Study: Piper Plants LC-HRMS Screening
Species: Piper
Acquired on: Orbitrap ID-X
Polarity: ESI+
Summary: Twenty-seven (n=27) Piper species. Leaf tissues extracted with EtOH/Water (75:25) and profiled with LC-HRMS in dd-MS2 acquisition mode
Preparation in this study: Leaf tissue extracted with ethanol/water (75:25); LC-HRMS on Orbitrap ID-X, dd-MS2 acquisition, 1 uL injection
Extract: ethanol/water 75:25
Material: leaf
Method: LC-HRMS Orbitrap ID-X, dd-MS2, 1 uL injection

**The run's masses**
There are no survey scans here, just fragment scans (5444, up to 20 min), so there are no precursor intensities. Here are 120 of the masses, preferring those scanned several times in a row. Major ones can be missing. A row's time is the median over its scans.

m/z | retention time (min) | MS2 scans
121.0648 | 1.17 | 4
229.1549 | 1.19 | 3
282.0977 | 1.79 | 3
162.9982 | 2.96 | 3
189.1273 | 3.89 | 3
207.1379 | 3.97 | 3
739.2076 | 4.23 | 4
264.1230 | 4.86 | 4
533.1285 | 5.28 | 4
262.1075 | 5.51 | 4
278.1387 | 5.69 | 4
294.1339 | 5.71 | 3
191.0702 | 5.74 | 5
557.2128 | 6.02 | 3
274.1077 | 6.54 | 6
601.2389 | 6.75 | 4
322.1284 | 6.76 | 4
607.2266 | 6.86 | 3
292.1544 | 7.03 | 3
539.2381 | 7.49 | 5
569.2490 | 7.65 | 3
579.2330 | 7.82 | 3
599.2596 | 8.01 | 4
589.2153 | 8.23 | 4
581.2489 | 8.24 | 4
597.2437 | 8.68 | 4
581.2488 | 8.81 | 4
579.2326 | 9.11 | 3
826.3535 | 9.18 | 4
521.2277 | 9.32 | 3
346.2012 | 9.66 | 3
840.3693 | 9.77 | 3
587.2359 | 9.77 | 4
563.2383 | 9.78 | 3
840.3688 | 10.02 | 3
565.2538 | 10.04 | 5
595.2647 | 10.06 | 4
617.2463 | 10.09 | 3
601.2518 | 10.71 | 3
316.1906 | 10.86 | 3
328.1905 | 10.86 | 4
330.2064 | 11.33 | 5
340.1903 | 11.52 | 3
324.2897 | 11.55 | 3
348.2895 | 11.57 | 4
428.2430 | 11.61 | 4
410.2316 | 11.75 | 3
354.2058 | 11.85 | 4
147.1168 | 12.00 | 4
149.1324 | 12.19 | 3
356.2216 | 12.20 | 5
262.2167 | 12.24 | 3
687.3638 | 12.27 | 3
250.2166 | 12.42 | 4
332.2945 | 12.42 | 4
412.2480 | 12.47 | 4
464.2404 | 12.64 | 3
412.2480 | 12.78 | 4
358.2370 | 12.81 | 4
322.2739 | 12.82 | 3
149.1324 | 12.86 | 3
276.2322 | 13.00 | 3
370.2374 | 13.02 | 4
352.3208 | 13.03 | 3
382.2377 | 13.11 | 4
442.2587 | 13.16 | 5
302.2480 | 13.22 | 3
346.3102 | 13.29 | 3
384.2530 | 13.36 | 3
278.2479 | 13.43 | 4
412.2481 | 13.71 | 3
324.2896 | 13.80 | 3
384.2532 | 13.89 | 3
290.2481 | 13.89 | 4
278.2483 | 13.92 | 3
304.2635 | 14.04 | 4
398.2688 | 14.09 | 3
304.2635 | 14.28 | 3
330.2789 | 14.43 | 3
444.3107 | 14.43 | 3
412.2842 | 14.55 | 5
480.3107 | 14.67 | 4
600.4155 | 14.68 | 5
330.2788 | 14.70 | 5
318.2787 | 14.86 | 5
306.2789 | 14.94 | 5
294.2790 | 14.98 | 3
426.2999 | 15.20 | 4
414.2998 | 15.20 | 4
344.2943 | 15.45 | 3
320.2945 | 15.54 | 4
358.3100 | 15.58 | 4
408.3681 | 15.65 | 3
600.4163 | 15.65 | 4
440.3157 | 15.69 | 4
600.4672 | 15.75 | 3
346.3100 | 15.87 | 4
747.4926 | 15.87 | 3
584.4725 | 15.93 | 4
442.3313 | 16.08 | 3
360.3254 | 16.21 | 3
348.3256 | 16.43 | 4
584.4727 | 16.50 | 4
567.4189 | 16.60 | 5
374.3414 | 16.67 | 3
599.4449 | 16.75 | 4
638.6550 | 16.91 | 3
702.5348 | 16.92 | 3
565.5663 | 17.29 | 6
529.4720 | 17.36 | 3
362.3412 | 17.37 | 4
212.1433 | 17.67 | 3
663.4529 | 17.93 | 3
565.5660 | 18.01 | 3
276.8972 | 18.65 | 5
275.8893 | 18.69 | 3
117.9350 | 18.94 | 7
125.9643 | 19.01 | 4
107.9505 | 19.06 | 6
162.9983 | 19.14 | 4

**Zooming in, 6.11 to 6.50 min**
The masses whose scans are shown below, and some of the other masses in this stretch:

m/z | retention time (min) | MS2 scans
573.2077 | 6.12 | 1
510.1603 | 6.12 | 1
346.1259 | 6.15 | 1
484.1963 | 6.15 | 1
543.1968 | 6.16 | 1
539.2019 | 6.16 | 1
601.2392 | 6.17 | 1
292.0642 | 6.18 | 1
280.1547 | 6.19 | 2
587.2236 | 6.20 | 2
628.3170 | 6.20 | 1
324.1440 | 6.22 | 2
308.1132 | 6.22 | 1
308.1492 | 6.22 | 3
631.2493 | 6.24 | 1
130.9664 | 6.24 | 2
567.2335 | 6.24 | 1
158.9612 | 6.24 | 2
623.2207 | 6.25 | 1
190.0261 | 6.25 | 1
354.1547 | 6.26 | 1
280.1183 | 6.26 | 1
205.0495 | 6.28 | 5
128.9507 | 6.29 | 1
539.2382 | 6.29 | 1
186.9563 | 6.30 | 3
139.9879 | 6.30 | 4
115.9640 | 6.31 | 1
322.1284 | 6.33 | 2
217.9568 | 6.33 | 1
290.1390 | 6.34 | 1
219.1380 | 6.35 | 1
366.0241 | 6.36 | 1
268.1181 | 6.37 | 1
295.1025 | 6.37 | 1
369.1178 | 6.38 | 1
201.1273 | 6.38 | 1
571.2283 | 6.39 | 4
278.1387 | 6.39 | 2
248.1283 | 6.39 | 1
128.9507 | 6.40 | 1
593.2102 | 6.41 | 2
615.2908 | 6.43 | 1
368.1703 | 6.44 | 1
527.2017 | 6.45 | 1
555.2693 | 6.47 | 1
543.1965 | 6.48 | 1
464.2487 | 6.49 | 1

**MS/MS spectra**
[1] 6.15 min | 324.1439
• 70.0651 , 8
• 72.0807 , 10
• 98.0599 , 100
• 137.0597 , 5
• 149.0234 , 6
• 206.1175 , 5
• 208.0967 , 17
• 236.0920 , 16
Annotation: Likely formula C16H21NO6 ([M+H]+, ion C16H22NO6+). Estimated probability 0.87.
Peaks: m/z 236.0920 C12H14NO4+; m/z 208.0967 C11H14NO3+; m/z 206.1175 C12H16NO2+; m/z 149.0234 C8H5O3+; m/z 137.0597 C8H9O2+; m/z 98.0599 C5H8NO+; m/z 72.0807 C4H10N+; m/z 70.0651 C4H8N+

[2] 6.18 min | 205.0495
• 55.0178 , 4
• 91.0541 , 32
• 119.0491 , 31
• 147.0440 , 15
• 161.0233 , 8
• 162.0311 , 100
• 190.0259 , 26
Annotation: Ion formula C11H9O4+; adduct and structure open. Estimated probability 1.00.
Peaks: m/z 190.0259 C10H6O4+•; m/z 162.0311 C9H6O3+•; m/z 161.0233 C9H5O3+; m/z 147.0440 C9H7O2+; m/z 119.0491 C8H7O+; m/z 91.0541 C7H7+; m/z 55.0178 C3H3O+

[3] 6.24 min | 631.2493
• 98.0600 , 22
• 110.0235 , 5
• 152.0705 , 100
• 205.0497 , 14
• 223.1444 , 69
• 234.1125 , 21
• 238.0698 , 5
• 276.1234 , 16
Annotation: By mass alone: 152.0705 C8H10NO2+, 110.0235 C5H4NO2+, 98.0600 C5H8NO+. Candidate ion formulas, none certain: C31H39N2O12+ 0.27.

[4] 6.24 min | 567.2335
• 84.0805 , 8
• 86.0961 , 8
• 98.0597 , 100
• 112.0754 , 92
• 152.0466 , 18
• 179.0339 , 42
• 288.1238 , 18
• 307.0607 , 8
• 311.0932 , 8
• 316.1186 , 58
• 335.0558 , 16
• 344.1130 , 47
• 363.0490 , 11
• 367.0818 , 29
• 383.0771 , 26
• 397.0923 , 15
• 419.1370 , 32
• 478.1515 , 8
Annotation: By mass alone: 112.0754 C6H10NO+, 98.0597 C5H8NO+, 86.0961 C5H12N+, 84.0805 C5H10N+.

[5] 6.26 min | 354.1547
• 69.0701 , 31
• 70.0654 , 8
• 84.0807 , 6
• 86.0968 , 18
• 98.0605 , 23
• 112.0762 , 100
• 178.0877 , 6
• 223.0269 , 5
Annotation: Ion formula probably C17H24NO7+. This ion alone may not settle the call. Estimated probability 0.57.
Peaks: m/z 112.0762 C6H10NO+; m/z 98.0605 C5H8NO+; m/z 86.0968 C5H12N+; m/z 84.0807 C5H10N+; m/z 70.0654 C4H8N+; m/z 69.0701 C5H9+

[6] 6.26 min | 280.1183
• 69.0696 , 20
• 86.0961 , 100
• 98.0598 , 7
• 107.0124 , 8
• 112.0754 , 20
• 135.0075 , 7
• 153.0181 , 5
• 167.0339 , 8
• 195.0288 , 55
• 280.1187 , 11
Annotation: Ion formula probably C14H18NO5+. Estimated probability 0.84.
Peaks: m/z 280.1187 C14H18NO5+ (precursor); m/z 195.0288 C9H7O5+; m/z 167.0339 C8H7O4+; m/z 153.0181 C7H5O4+; m/z 112.0754 C6H10NO+; m/z 98.0598 C5H8NO+; m/z 86.0961 C5H12N+; m/z 69.0696 C5H9+

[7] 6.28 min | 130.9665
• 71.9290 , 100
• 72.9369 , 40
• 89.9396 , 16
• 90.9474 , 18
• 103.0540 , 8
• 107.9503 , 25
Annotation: Likely inorganic or metal-containing ion. Estimated probability 0.80.

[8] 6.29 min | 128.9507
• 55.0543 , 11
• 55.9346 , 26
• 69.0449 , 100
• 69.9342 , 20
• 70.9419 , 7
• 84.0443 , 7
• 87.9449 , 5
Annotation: Ion formula probably C2H3Cl2O2+. This spectrum alone may not be enough to confirm it. Some main peaks are unassigned, so the spectrum may be mixed.

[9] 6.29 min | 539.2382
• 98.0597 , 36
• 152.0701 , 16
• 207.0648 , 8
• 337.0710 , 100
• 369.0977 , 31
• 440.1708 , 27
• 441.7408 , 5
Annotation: By mass alone: 152.0701 C8H10NO2+, 98.0597 C5H8NO+.

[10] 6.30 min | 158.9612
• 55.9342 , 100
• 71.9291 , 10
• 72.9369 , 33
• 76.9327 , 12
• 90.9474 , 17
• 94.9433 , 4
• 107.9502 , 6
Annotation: Likely inorganic or metal-containing ion. Estimated probability 0.80.

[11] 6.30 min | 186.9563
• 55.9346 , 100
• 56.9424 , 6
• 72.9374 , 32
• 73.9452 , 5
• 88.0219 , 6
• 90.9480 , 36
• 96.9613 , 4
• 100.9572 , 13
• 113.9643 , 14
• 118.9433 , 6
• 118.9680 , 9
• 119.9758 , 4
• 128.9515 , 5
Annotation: Likely inorganic or metal-containing ion. Estimated probability 0.80.

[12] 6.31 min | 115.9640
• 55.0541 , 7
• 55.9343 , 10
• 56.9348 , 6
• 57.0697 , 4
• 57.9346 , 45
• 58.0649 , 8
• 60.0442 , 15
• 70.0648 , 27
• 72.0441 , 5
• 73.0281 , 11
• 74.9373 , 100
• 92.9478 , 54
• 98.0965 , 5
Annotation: Likely nickel adduct ion: NiC2H4NO+. Estimated probability 0.86.

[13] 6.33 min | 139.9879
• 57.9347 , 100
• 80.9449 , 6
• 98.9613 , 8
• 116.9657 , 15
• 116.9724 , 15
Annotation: Likely inorganic or metal-containing ion. Estimated probability 0.80.

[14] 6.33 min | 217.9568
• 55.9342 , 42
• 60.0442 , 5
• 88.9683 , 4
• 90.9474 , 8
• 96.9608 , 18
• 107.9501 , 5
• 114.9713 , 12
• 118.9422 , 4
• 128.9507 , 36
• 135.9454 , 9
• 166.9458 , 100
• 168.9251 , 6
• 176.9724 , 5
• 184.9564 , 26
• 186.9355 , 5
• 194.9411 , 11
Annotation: Likely inorganic or metal-containing ion. Estimated probability 0.80.

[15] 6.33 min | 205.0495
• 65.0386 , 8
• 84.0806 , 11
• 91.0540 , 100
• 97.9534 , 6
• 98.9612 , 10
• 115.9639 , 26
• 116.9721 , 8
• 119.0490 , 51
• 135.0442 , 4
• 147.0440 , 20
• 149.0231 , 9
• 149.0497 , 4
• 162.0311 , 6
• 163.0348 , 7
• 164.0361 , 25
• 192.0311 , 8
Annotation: Neutral losses: C3H2O3 to 119.0490. By mass alone: 91.0540 C7H7+, 65.0386 C5H5+.

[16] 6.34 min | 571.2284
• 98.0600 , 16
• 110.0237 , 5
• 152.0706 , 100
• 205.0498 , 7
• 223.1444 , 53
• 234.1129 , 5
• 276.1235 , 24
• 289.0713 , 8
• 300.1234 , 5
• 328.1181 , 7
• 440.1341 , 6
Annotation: By mass alone: 152.0706 C8H10NO2+, 98.0600 C5H8NO+. Candidate ion formulas, none certain: C29H35N2O10+ 0.24.

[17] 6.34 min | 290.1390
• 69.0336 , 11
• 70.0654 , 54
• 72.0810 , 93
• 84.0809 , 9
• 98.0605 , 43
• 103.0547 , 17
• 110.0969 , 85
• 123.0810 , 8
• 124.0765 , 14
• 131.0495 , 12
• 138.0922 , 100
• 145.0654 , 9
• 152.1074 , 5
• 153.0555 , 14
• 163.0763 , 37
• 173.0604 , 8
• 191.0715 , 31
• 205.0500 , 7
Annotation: Ion formula probably C16H20NO4+. A better scan would help confirm this. Estimated probability 0.70.
Peaks: m/z 205.0500 C11H9O4+; m/z 152.1074 C9H14NO+; m/z 145.0654 C10H9O+; m/z 131.0495 C9H7O+; m/z 123.0810 C8H11O+; m/z 110.0969 C7H12N+; m/z 103.0547 C8H7+; m/z 98.0605 C5H8NO+; m/z 84.0809 C5H10N+; m/z 72.0810 C4H10N+; m/z 70.0654 C4H8N+; m/z 69.0336 C4H5O+

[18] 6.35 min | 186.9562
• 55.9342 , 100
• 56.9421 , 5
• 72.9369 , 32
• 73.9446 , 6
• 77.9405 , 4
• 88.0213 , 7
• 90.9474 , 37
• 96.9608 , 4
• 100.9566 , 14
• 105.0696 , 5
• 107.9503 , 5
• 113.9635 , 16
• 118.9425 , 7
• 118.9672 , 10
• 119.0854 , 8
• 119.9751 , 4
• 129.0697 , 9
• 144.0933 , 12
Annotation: Likely inorganic or metal-containing ion. Estimated probability 0.80.

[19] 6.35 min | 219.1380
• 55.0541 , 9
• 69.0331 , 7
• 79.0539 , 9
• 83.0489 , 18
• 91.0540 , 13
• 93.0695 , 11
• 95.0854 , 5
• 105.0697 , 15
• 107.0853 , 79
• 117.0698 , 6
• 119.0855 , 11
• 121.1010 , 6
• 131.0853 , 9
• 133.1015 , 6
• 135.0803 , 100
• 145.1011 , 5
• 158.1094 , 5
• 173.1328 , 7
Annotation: Ion formula C14H19O2+; adduct and structure open. Estimated probability 1.00.
Peaks: m/z 173.1328 C13H17+; m/z 145.1011 C11H13+; m/z 135.0803 C9H11O+; m/z 133.1015 C10H13+; m/z 131.0853 C10H11+; m/z 121.1010 C9H13+; m/z 119.0855 C9H11+; m/z 117.0698 C9H9+; m/z 107.0853 C8H11+; m/z 105.0697 C8H9+; m/z 95.0854 C7H11+; m/z 93.0695 C7H9+; m/z 91.0540 C7H7+; m/z 83.0489 C5H7O+; m/z 79.0539 C6H7+; m/z 69.0331 C4H5O+; m/z 55.0541 C4H7+

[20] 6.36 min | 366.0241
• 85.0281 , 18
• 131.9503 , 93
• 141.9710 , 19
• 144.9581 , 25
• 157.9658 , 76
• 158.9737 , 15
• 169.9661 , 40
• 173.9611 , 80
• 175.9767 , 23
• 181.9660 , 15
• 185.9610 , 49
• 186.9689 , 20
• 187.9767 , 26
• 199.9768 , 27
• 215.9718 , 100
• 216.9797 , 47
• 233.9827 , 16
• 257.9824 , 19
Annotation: Likely inorganic or metal-containing ion. Estimated probability 0.80.

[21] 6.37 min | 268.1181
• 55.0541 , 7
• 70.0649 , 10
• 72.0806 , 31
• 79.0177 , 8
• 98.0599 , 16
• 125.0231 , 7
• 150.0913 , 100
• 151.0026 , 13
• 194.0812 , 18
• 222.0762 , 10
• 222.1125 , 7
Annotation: Likely formula C13H17NO5 ([M+H]+, ion C13H18NO5+). Estimated probability 0.94.
Peaks: m/z 222.1125 C12H16NO3+; m/z 222.0762 C11H12NO4+; m/z 194.0812 C10H12NO3+; m/z 150.0913 C9H12NO+; m/z 125.0231 C6H5O3+; m/z 98.0599 C5H8NO+; m/z 79.0177 C5H3O+; m/z 72.0806 C4H10N+; m/z 70.0649 C4H8N+; m/z 55.0541 C4H7+

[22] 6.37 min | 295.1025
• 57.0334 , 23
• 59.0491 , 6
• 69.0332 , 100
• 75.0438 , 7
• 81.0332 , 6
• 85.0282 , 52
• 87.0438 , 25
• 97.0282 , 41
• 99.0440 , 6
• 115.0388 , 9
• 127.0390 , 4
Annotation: Ion formula C11H19O9+; adduct and structure open. Estimated probability 1.00.
Peaks: m/z 127.0390 C6H7O3+; m/z 115.0388 C5H7O3+; m/z 99.0440 C5H7O2+; m/z 97.0282 C5H5O2+; m/z 87.0438 C4H7O2+; m/z 85.0282 C4H5O2+; m/z 81.0332 C5H5O+; m/z 75.0438 C3H7O2+; m/z 69.0332 C4H5O+; m/z 59.0491 C3H7O+; m/z 57.0334 C3H5O+

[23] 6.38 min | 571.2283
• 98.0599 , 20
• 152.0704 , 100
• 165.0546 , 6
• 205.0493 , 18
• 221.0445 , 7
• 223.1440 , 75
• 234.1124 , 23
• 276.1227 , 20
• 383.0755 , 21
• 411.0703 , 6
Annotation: By mass alone: 152.0704 C8H10NO2+, 98.0599 C5H8NO+. Candidate ion formulas, none certain: C29H35N2O10+ 0.29.

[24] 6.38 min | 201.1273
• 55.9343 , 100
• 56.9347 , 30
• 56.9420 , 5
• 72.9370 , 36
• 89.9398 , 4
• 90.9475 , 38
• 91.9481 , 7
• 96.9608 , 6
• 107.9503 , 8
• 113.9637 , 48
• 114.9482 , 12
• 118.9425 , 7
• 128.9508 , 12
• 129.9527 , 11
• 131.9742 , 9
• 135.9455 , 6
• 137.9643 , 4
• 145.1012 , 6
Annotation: Likely inorganic or metal-containing ion. Estimated probability 0.80.

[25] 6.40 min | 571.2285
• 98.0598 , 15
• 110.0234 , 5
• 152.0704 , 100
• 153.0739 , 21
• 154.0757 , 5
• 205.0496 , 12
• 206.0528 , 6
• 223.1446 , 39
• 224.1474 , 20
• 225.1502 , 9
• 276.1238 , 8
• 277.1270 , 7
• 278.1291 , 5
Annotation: By mass alone: 152.0704 C8H10NO2+, 98.0598 C5H8NO+.

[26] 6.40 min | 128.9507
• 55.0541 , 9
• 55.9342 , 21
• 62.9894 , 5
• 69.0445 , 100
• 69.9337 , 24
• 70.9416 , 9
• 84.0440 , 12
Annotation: Ion formula probably C2H3Cl2O2+. This spectrum alone may not be enough to confirm it. Some main peaks are unassigned, so the spectrum may be mixed.

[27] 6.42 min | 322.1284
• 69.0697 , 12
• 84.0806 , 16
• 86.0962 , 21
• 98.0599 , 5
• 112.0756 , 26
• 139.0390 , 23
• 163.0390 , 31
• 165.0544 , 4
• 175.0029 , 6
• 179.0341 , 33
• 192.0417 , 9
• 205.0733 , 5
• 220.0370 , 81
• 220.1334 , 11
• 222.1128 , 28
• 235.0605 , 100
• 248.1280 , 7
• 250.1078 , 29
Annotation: Ion formula C16H20NO6+; adduct and structure open. Estimated probability 0.97.
Peaks: m/z 250.1078 C13H16NO4+; m/z 248.1280 C14H18NO3+; m/z 235.0605 C12H11O5+; m/z 222.1128 C12H16NO3+; m/z 220.1334 C13H18NO2+; m/z 220.0370 C11H8O5+•; m/z 179.0341 C9H7O4+; m/z 165.0544 C9H9O3+; m/z 163.0390 C9H7O3+; m/z 139.0390 C7H7O3+; m/z 112.0756 C6H10NO+; m/z 98.0599 C5H8NO+; m/z 86.0962 C5H12N+; m/z 84.0806 C5H10N+; m/z 69.0697 C5H9+

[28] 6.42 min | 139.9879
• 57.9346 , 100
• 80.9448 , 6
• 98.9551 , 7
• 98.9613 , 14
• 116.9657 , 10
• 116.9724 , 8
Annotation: Likely inorganic or metal-containing ion. Estimated probability 0.80.

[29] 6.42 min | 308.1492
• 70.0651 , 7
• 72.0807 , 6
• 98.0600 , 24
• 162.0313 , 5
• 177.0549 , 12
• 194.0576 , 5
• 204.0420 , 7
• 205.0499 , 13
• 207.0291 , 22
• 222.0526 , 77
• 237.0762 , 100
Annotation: Likely formula C16H21NO5 ([M+H]+, ion C16H22NO5+). Estimated probability 0.99. Class: Cinnamic acids and derivatives.
Peaks: m/z 237.0762 C12H13O5+; m/z 222.0526 C11H10O5+•; m/z 207.0291 C10H7O5+; m/z 205.0499 C11H9O4+; m/z 177.0549 C10H9O3+; m/z 98.0600 C5H8NO+; m/z 72.0807 C4H10N+; m/z 70.0651 C4H8N+

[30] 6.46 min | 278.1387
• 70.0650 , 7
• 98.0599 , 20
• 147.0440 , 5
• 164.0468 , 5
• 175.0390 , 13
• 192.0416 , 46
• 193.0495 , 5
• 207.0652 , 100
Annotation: Ion formula C15H20NO4+; adduct and structure open. Estimated probability 1.00. Class: Cinnamic acids and derivatives.
Peaks: m/z 207.0652 C11H11O4+; m/z 193.0495 C10H9O4+; m/z 192.0416 C10H8O4+•; m/z 175.0390 C10H7O3+; m/z 147.0440 C9H7O2+; m/z 98.0599 C5H8NO+; m/z 70.0650 C4H8N+

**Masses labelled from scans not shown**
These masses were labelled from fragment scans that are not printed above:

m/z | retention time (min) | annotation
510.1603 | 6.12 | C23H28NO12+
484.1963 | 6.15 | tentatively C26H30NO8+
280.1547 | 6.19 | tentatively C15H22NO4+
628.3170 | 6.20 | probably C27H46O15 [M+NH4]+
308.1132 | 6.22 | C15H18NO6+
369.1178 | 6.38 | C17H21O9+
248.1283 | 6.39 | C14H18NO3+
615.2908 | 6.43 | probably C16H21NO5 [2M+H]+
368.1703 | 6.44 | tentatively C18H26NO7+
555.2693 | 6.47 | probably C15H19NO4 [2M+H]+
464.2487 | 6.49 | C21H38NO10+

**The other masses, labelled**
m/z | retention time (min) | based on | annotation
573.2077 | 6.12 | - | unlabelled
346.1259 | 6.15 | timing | probably [M+Na]+ of the molecule that gives 324.1440 (C16H21NO6)
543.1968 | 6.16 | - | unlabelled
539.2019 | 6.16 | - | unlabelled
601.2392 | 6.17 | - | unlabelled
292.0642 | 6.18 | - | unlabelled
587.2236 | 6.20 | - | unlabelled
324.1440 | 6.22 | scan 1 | probably C16H21NO6 [M+H]+
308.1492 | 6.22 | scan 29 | probably C16H21NO5 [M+H]+
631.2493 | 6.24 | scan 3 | unlabelled
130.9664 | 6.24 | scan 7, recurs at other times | probably an inorganic or metal-containing ion (perhaps background, or a peak's tail)
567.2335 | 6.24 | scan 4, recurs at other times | unlabelled (perhaps background, or a peak's tail)
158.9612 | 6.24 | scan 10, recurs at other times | probably an inorganic or metal-containing ion (perhaps background, or a peak's tail)
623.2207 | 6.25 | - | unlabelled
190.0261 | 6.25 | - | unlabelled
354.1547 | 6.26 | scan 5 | tentatively C17H24NO7+
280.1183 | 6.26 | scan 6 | tentatively C14H18NO5+
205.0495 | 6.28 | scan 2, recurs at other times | C11H9O4+ (perhaps background, or a peak's tail)
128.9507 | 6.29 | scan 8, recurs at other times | tentatively C2H3Cl2O2+ (the spectrum may be mixed) (perhaps background, or a peak's tail)
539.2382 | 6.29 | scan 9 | unlabelled
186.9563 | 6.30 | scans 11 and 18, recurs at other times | probably an inorganic or metal-containing ion (perhaps background, or a peak's tail)
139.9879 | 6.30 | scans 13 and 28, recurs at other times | probably an inorganic or metal-containing ion (perhaps background, or a peak's tail)
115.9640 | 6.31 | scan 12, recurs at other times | probably a nickel adduct ion (perhaps background, or a peak's tail)
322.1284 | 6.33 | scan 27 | C16H20NO6+
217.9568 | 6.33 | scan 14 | probably an inorganic or metal-containing ion
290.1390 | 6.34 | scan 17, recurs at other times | tentatively C16H20NO4+ (perhaps background, or a peak's tail)
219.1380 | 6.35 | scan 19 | C14H19O2+
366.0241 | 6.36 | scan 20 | probably an inorganic or metal-containing ion
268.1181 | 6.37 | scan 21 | probably C13H17NO5 [M+H]+
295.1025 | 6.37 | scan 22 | C11H19O9+
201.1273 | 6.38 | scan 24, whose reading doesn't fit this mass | unlabelled
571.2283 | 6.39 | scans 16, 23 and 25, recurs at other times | unlabelled (perhaps background, or a peak's tail)
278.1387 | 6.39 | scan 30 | C15H20NO4+
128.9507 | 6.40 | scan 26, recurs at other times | tentatively C2H3Cl2O2+ (the spectrum may be mixed) (perhaps background, or a peak's tail)
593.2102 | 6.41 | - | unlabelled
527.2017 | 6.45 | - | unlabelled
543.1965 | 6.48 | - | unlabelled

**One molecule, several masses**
- At 6.22 min, 2 masses probably come from one molecule, C16H21NO6: 324.1440 [M+H]+ and 346.1259 [M+Na]+.